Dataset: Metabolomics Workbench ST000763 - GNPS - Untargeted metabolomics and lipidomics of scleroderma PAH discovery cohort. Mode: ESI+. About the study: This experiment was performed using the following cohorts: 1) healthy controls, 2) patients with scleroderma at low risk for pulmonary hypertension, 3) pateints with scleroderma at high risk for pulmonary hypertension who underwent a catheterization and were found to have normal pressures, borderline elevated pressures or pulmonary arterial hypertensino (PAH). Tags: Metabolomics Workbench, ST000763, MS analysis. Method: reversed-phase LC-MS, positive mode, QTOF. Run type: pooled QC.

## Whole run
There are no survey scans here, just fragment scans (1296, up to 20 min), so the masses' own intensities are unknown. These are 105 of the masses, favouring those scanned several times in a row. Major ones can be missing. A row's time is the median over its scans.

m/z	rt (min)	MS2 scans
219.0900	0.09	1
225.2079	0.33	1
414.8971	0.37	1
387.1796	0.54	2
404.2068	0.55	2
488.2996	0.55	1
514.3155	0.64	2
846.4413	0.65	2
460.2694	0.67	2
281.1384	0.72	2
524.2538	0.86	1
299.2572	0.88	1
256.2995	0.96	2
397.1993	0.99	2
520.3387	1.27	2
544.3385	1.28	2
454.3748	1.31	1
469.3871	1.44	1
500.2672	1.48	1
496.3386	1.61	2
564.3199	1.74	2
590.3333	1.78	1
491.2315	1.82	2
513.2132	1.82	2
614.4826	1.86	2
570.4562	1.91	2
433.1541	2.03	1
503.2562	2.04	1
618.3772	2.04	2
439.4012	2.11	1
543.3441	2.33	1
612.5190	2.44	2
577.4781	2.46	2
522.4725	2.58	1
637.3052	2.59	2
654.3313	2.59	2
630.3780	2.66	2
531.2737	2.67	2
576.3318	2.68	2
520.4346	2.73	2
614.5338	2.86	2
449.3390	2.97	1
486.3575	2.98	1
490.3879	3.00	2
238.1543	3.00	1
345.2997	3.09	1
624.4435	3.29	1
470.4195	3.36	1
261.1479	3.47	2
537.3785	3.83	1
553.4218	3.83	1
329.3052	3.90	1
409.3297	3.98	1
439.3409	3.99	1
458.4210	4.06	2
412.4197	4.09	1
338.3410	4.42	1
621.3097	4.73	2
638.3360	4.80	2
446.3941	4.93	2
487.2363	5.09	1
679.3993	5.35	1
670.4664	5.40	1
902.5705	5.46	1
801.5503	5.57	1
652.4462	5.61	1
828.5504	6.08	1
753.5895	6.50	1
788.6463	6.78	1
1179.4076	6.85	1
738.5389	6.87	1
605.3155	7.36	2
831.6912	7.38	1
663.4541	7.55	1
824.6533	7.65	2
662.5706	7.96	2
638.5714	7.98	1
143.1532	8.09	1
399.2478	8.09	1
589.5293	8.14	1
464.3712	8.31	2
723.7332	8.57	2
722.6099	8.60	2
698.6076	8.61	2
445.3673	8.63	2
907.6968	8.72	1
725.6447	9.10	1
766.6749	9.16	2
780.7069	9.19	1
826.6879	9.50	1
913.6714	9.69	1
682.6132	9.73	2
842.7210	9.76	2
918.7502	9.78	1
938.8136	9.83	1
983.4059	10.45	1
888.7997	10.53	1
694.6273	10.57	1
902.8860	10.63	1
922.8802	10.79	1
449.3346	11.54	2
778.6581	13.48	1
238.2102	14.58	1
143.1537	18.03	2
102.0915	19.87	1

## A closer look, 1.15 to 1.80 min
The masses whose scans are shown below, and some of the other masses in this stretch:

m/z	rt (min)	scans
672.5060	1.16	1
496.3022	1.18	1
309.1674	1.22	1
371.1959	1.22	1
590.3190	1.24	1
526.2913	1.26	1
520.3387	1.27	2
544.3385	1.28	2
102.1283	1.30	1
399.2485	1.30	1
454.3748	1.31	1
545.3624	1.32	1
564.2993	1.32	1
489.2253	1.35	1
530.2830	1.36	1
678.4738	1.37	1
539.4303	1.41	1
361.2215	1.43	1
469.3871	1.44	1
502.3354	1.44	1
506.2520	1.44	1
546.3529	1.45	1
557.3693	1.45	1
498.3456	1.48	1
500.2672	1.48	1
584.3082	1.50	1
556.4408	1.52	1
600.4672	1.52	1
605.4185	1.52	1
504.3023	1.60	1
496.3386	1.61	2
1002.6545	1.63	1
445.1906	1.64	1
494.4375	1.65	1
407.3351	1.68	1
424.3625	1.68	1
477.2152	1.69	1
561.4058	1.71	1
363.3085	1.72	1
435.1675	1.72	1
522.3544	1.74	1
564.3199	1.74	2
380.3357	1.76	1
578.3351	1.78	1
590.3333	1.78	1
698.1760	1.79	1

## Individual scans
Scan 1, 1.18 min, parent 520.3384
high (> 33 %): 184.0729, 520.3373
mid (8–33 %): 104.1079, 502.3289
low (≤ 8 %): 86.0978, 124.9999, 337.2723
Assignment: LPC 18:2, C26H50NO7P, [M+H]+; lysophosphatidylcholine by its class-specific fragments. Double-bond position and branching are not determined.
Peak assignments:
- 520.3373 = C26H51NO7P+ precursor
- 502.3289 = C26H49NO6P+ (loss of H2O)
- 337.2723 = C21H37O3+
- 184.0729 = C5H15NO4P+
- 124.9999 = C2H6O4P+
- 104.1079 = C5H14NO+

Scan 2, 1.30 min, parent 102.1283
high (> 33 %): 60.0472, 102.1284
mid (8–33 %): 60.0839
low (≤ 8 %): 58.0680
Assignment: Ion formula probably C6H16N+.

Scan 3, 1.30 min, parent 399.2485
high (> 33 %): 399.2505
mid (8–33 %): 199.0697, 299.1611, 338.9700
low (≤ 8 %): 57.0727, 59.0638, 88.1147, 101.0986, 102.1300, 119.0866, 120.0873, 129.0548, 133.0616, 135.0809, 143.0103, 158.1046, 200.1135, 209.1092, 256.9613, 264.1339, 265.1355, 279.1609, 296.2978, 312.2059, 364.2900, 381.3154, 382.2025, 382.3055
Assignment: [M+H]+ of C18H39O7P; best candidate, uncertain: Tri(butoxyethyl)phosphate, CCCCOCCOP(=O)(OCCOCCCC)OCCOCCCC.

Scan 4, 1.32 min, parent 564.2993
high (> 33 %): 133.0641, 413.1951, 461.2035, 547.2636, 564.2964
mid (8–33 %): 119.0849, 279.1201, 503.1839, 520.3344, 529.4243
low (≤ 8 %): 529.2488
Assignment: Appears at about the same time as scan 1, and together they fit one molecule, C26H50NO7P, as [M+H]+ there and [M+2Na-H]+ here. Going by this scan only: Candidate ion formulas, none certain: C30H46NO7S+, score 0.11. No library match.

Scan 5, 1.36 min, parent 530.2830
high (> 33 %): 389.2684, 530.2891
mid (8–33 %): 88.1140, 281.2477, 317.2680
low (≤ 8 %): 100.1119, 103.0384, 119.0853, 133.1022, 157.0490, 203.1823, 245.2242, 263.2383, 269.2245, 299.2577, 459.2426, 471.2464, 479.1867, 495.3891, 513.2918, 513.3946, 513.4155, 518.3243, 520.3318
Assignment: Ion formula probably C26H45NO8P+.
Peak assignments:
- 530.2891 = C26H45NO8P+ precursor
- 389.2684 = C24H37O4+
- 317.2680 = C18H37O4+
- 299.2577 = C18H35O3+
- 281.2477 = C18H33O2+
- 263.2383 = C18H31O+
- 119.0853 = C9H11+
- 100.1119 = C6H14N+

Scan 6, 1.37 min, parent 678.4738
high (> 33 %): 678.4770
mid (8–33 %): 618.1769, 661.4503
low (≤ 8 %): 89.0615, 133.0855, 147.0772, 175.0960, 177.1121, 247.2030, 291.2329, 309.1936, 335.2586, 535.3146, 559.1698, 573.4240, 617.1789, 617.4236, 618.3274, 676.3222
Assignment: Composition C35H68NO11+; not identified further. Confidence 0.96.
Peak assignments:
- 678.4770 = C35H68NO11+ precursor
- 661.4503 = C35H65O11+ (loss of NH3)
- 617.4236 = C33H61O10+ (loss of C2H7NO)
- 535.3146 = C26H47O11+
- 335.2586 = C21H35O3+
- 291.2329 = C19H31O2+
- 177.1121 = C8H17O4+
- 133.0855 = C6H13O3+

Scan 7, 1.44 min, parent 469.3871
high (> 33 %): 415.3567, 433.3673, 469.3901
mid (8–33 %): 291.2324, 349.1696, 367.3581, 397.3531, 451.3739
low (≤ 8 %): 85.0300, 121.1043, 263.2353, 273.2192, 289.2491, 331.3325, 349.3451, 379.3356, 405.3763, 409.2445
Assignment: Neutral losses: 2 H2O to 433.3673, 3 H2O to 415.3567. Formula: undetermined. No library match.

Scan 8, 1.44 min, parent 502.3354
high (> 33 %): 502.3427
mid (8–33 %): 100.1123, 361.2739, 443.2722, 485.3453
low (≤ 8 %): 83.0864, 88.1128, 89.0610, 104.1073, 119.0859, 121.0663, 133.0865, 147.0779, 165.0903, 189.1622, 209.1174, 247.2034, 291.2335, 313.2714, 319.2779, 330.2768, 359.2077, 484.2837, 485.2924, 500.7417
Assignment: By mass alone: 119.0859 C9H11+, 100.1123 C6H14N+, 88.1128 C5H14N+, 83.0864 C6H11+. Formula: undetermined. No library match.

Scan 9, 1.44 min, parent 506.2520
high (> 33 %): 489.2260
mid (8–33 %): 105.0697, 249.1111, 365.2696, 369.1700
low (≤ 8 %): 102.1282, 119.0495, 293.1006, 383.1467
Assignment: Ion formula probably C30H36NO6+. Confidence 0.57.
Peak assignments:
- 489.2260 = C30H33O6+ (loss of NH3)
- 369.1700 = C22H25O5+
- 249.1111 = C14H17O4+
- 105.0697 = C8H9+

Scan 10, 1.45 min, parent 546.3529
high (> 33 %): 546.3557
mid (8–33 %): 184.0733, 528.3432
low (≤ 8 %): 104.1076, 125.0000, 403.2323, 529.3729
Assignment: [M+H]+ of LPC 20:3, C28H52NO7P (rule-based lipid annotation).
Peak assignments:
- 546.3557 = C28H53NO7P+ precursor
- 528.3432 = C28H51NO6P+ (loss of H2O)
- 184.0733 = C5H15NO4P+
- 125.0000 = C2H6O4P+
- 104.1076 = C5H14NO+

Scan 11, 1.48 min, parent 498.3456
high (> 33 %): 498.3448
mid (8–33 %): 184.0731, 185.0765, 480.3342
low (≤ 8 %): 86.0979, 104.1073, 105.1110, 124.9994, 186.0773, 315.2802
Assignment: Composition C24H51NO7P+; not identified further. Confidence 0.92. Class: Glycerophospholipids. The selected precursor is its M+2 isotope peak.

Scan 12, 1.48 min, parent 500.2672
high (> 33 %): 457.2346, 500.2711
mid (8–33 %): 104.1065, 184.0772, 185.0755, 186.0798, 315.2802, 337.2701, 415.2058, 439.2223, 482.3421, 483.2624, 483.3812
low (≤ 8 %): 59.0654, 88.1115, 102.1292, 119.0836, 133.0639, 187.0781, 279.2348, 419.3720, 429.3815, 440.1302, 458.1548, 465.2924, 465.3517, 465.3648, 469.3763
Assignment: By mass alone: 104.1065 C5H14NO+, 88.1115 C5H14N+. Commonly read as 104.1065 (choline), though other structures fit. Formula: undetermined. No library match.

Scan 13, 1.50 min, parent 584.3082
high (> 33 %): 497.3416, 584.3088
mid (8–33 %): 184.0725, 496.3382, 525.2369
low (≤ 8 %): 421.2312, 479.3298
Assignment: Comes out with scan 10, and together they fit one molecule, C28H52NO7P, as [M+H]+ there and [M+K]+ here. A weak lead: LPC 20:3, C28H52NO7P, [M+K]+. Another ion of the same compound would help confirm this. Confidence 0.51.
Peak assignments:
- 584.3088 = C28H52KNO7P+ precursor
- 525.2369 = C25H43KO7P+ (loss of C3H9N)
- 497.3416 = C28H50O5P+ (loss of H2KNO2)
- 479.3298 = C28H48O4P+

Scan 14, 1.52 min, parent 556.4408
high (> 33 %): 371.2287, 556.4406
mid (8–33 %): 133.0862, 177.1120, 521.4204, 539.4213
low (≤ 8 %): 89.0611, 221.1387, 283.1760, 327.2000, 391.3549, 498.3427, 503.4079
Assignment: [M+NH4]+ of C28H58O9; a weak lead is Octaethylene glycol monododecyl ether, CCCCCCCCCCCCOCCOCCOCCOCCOCCOCCOCCOCCO or something close to it. Confidence 0.60. Class: Organooxygen compounds.
Peak assignments:
- 556.4406 = C28H62NO9+ precursor
- 371.2287 = C16H35O9+
- 327.2000 = C14H31O8+
- 283.1760 = C12H27O7+
- 221.1387 = C10H21O5+
- 177.1120 = C8H17O4+
- 133.0862 = C6H13O3+

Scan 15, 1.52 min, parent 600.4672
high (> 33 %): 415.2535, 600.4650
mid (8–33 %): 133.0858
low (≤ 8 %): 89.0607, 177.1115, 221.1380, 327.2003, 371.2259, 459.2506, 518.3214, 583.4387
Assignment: [M+NH4]+ of C30H62O10; a weak lead is Polidocanol, CCCCCCCCCCCCOCCOCCOCCOCCOCCOCCOCCOCCOCCO or something close to it. Confidence 0.65. Class: Organooxygen compounds.
Peak assignments:
- 600.4650 = C30H66NO10+ precursor
- 583.4387 = C30H63O10+ (loss of NH3)
- 415.2535 = C18H39O10+
- 371.2259 = C16H35O9+
- 221.1380 = C10H21O5+
- 177.1115 = C8H17O4+
- 133.0858 = C6H13O3+
- 89.0607 = C4H9O2+

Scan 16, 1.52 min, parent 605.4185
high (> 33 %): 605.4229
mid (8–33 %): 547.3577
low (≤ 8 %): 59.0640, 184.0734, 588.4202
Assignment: Comes out with scan 15, and together they fit one molecule, C30H62O10, as [M+NH4]+ there and [M+Na]+ here. The ion is then C30H62NaO10+.

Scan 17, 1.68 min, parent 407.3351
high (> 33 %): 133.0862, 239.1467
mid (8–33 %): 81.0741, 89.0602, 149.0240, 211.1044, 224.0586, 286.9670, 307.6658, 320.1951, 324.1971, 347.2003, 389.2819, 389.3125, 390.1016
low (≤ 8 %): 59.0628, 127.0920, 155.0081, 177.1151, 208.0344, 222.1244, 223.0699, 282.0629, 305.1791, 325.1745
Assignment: Ion formula probably C22H47O6+.

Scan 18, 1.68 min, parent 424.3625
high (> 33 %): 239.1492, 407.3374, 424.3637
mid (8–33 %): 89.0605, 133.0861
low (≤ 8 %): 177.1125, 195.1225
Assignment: [M+NH4]+ of C22H46O6; probably Laureth-5, CCCCCCCCCCCCOCCOCCOCCOCCOCCO or a near isomer. Confidence 0.78. Class: Organooxygen compounds.
Peak assignments:
- 424.3637 = C22H50NO6+ precursor
- 407.3374 = C22H47O6+ (loss of NH3)
- 239.1492 = C10H23O6+

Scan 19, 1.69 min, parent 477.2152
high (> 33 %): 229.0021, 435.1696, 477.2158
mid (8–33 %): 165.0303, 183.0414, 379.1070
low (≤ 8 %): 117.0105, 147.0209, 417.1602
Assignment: Ion formula probably C22H39O7P2+. Confidence 0.74. Class: Benzene and substituted derivatives.
Peak assignments:
- 477.2158 = C22H39O7P2+ precursor
- 435.1696 = C19H33O7P2+ (loss of C3H6)
- 379.1070 = C15H25O7P2+ (loss of C7H14)
- 229.0021 = C5H11O6P2+
- 165.0303 = C5H10O4P+
- 147.0209 = C5H8O3P+

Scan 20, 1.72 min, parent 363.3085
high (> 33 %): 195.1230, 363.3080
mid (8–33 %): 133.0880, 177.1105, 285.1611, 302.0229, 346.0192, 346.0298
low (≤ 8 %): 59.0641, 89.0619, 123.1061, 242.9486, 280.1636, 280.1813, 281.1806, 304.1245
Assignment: [M+H]+ of C20H42O5; a weak lead is 3,6,9,12-Tetraoxatetracosan-1-ol, CCCCCCCCCCCCOCCOCCOCCOCCO or something close to it. A better scan would help confirm this. Confidence 0.57.
Peak assignments:
- 363.3080 = C20H43O5+ precursor
- 195.1230 = C8H19O5+
Chance of each structure for C20H42O5 [M+H]+:
- 3,6,9,12-Tetraoxatetracosan-1-ol, CCCCCCCCCCCCOCCOCCOCCOCCO 33%
- 2-[2-[2-(2-dodecan-5-yloxyethoxy)ethoxy]ethoxy]ethanol, CCCCCCCC(CCCC)OCCOCCOCCOCCO 5%
- 2-[2-[2-[2-(3-methylundecoxy)ethoxy]ethoxy]ethoxy]ethanol, CCCCCCCCC(C)CCOCCOCCOCCOCCO 4%
- 2-[2-[2-[2-(2-methylundecoxy)ethoxy]ethoxy]ethoxy]ethanol, CCCCCCCCCC(C)COCCOCCOCCOCCO 4%
- 2-[2-[2-[2-(4-methylundecoxy)ethoxy]ethoxy]ethoxy]ethanol, CCCCCCCC(C)CCCOCCOCCOCCOCCO 3%
- something else 51%

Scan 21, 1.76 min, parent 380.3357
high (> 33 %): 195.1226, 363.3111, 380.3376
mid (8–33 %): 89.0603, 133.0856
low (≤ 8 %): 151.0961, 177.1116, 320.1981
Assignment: Comes out with scan 20, and together they fit one molecule, C20H42O5, as [M+H]+ there and [M+NH4]+ here. [M+NH4]+ of C20H42O5; probably 3,6,9,12-Tetraoxatetracosan-1-ol, CCCCCCCCCCCCOCCOCCOCCOCCO or a near isomer. Confidence 0.79. Class: Organooxygen compounds.
Peak assignments:
- 380.3376 = C20H46NO5+ precursor
- 363.3111 = C20H43O5+ (loss of NH3)
- 195.1226 = C8H19O5+
- 151.0961 = C6H15O4+

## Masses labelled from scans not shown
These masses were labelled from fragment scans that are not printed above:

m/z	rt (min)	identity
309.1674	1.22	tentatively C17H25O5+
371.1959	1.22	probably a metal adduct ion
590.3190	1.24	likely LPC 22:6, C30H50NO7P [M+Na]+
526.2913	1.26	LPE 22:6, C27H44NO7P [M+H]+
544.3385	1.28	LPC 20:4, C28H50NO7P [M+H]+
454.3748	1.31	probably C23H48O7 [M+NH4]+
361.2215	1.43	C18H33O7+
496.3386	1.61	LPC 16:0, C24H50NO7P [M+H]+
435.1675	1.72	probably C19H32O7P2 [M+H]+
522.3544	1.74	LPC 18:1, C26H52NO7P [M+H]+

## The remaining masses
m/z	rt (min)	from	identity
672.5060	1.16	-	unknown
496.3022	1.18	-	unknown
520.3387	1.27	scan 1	LPC 18:2, C26H50NO7P [M+H]+
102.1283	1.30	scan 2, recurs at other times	tentatively C6H16N+ (perhaps background, or a peak's tail)
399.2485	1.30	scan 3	tentatively Tri(butoxyethyl)phosphate, C18H39O7P [M+H]+, usually a lab contaminant
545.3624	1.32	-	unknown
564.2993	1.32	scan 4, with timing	probably [M+2Na-H]+ of the molecule that gives 520.3387 (LPC 18:2)
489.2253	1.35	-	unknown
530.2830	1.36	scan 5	tentatively C26H45NO8P+
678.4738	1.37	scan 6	C35H68NO11+
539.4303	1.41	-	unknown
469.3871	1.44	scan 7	unknown
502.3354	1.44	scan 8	unknown
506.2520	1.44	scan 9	tentatively C30H36NO6+
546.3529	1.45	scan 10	LPC 20:3, C28H52NO7P [M+H]+
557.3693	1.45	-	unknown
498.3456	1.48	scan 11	perhaps an isotope peak of C24H51NO7P+
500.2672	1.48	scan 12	unknown
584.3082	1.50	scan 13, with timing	probably [M+K]+ of the molecule that gives 546.3529 (LPC 20:3)
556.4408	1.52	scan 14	tentatively Octaethylene glycol monododecyl ether or an isomer, C28H58O9 [M+NH4]+, usually a lab contaminant
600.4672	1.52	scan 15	tentatively Polidocanol or an isomer, C30H62O10 [M+NH4]+, usually a lab contaminant
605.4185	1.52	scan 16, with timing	probably [M+Na]+ of the molecule that gives 600.4672 (tentatively Polidocanol or an isomer), usually a lab contaminant
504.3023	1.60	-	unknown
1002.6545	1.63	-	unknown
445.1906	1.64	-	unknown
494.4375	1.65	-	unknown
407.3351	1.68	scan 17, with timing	probably [M+H]+ of the molecule that gives 424.3625 (likely Laureth-5 or an isomer), usually a lab contaminant
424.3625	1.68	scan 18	likely Laureth-5 or an isomer, C22H46O6 [M+NH4]+, usually a lab contaminant
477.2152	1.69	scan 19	tentatively C22H39O7P2+
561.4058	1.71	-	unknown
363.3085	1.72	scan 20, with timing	probably [M+H]+ of the molecule that gives 380.3357 (likely 3,6,9,12-Tetraoxatetracosan-1-ol or an isomer), usually a lab contaminant
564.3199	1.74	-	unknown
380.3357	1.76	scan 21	likely 3,6,9,12-Tetraoxatetracosan-1-ol or an isomer, C20H42O5 [M+NH4]+, usually a lab contaminant
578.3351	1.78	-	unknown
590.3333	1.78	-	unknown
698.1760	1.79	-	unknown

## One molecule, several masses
- At 1.27 min, 2 masses probably come from one molecule, LPC 18:2 (C26H50NO7P): 520.3387 [M+H]+ and 564.2993 [M+2Na-H]+.
- At 1.45 min, 2 masses probably come from one molecule, LPC 20:3 (C28H52NO7P): 546.3529 [M+H]+ and 584.3082 [M+K]+.
- At 1.52 min, 2 masses probably come from one molecule, tentatively Polidocanol or an isomer (C30H62O10), usually a lab contaminant: 600.4672 [M+NH4]+ and 605.4185 [M+Na]+.
- At 1.68 min, 2 masses probably come from one molecule, likely Laureth-5 or an isomer (C22H46O6), usually a lab contaminant: 424.3625 [M+NH4]+ and 407.3351 [M+H]+.
- At 1.76 min, 2 masses probably come from one molecule, likely 3,6,9,12-Tetraoxatetracosan-1-ol or an isomer (C20H42O5), usually a lab contaminant: 380.3357 [M+NH4]+ and 363.3085 [M+H]+.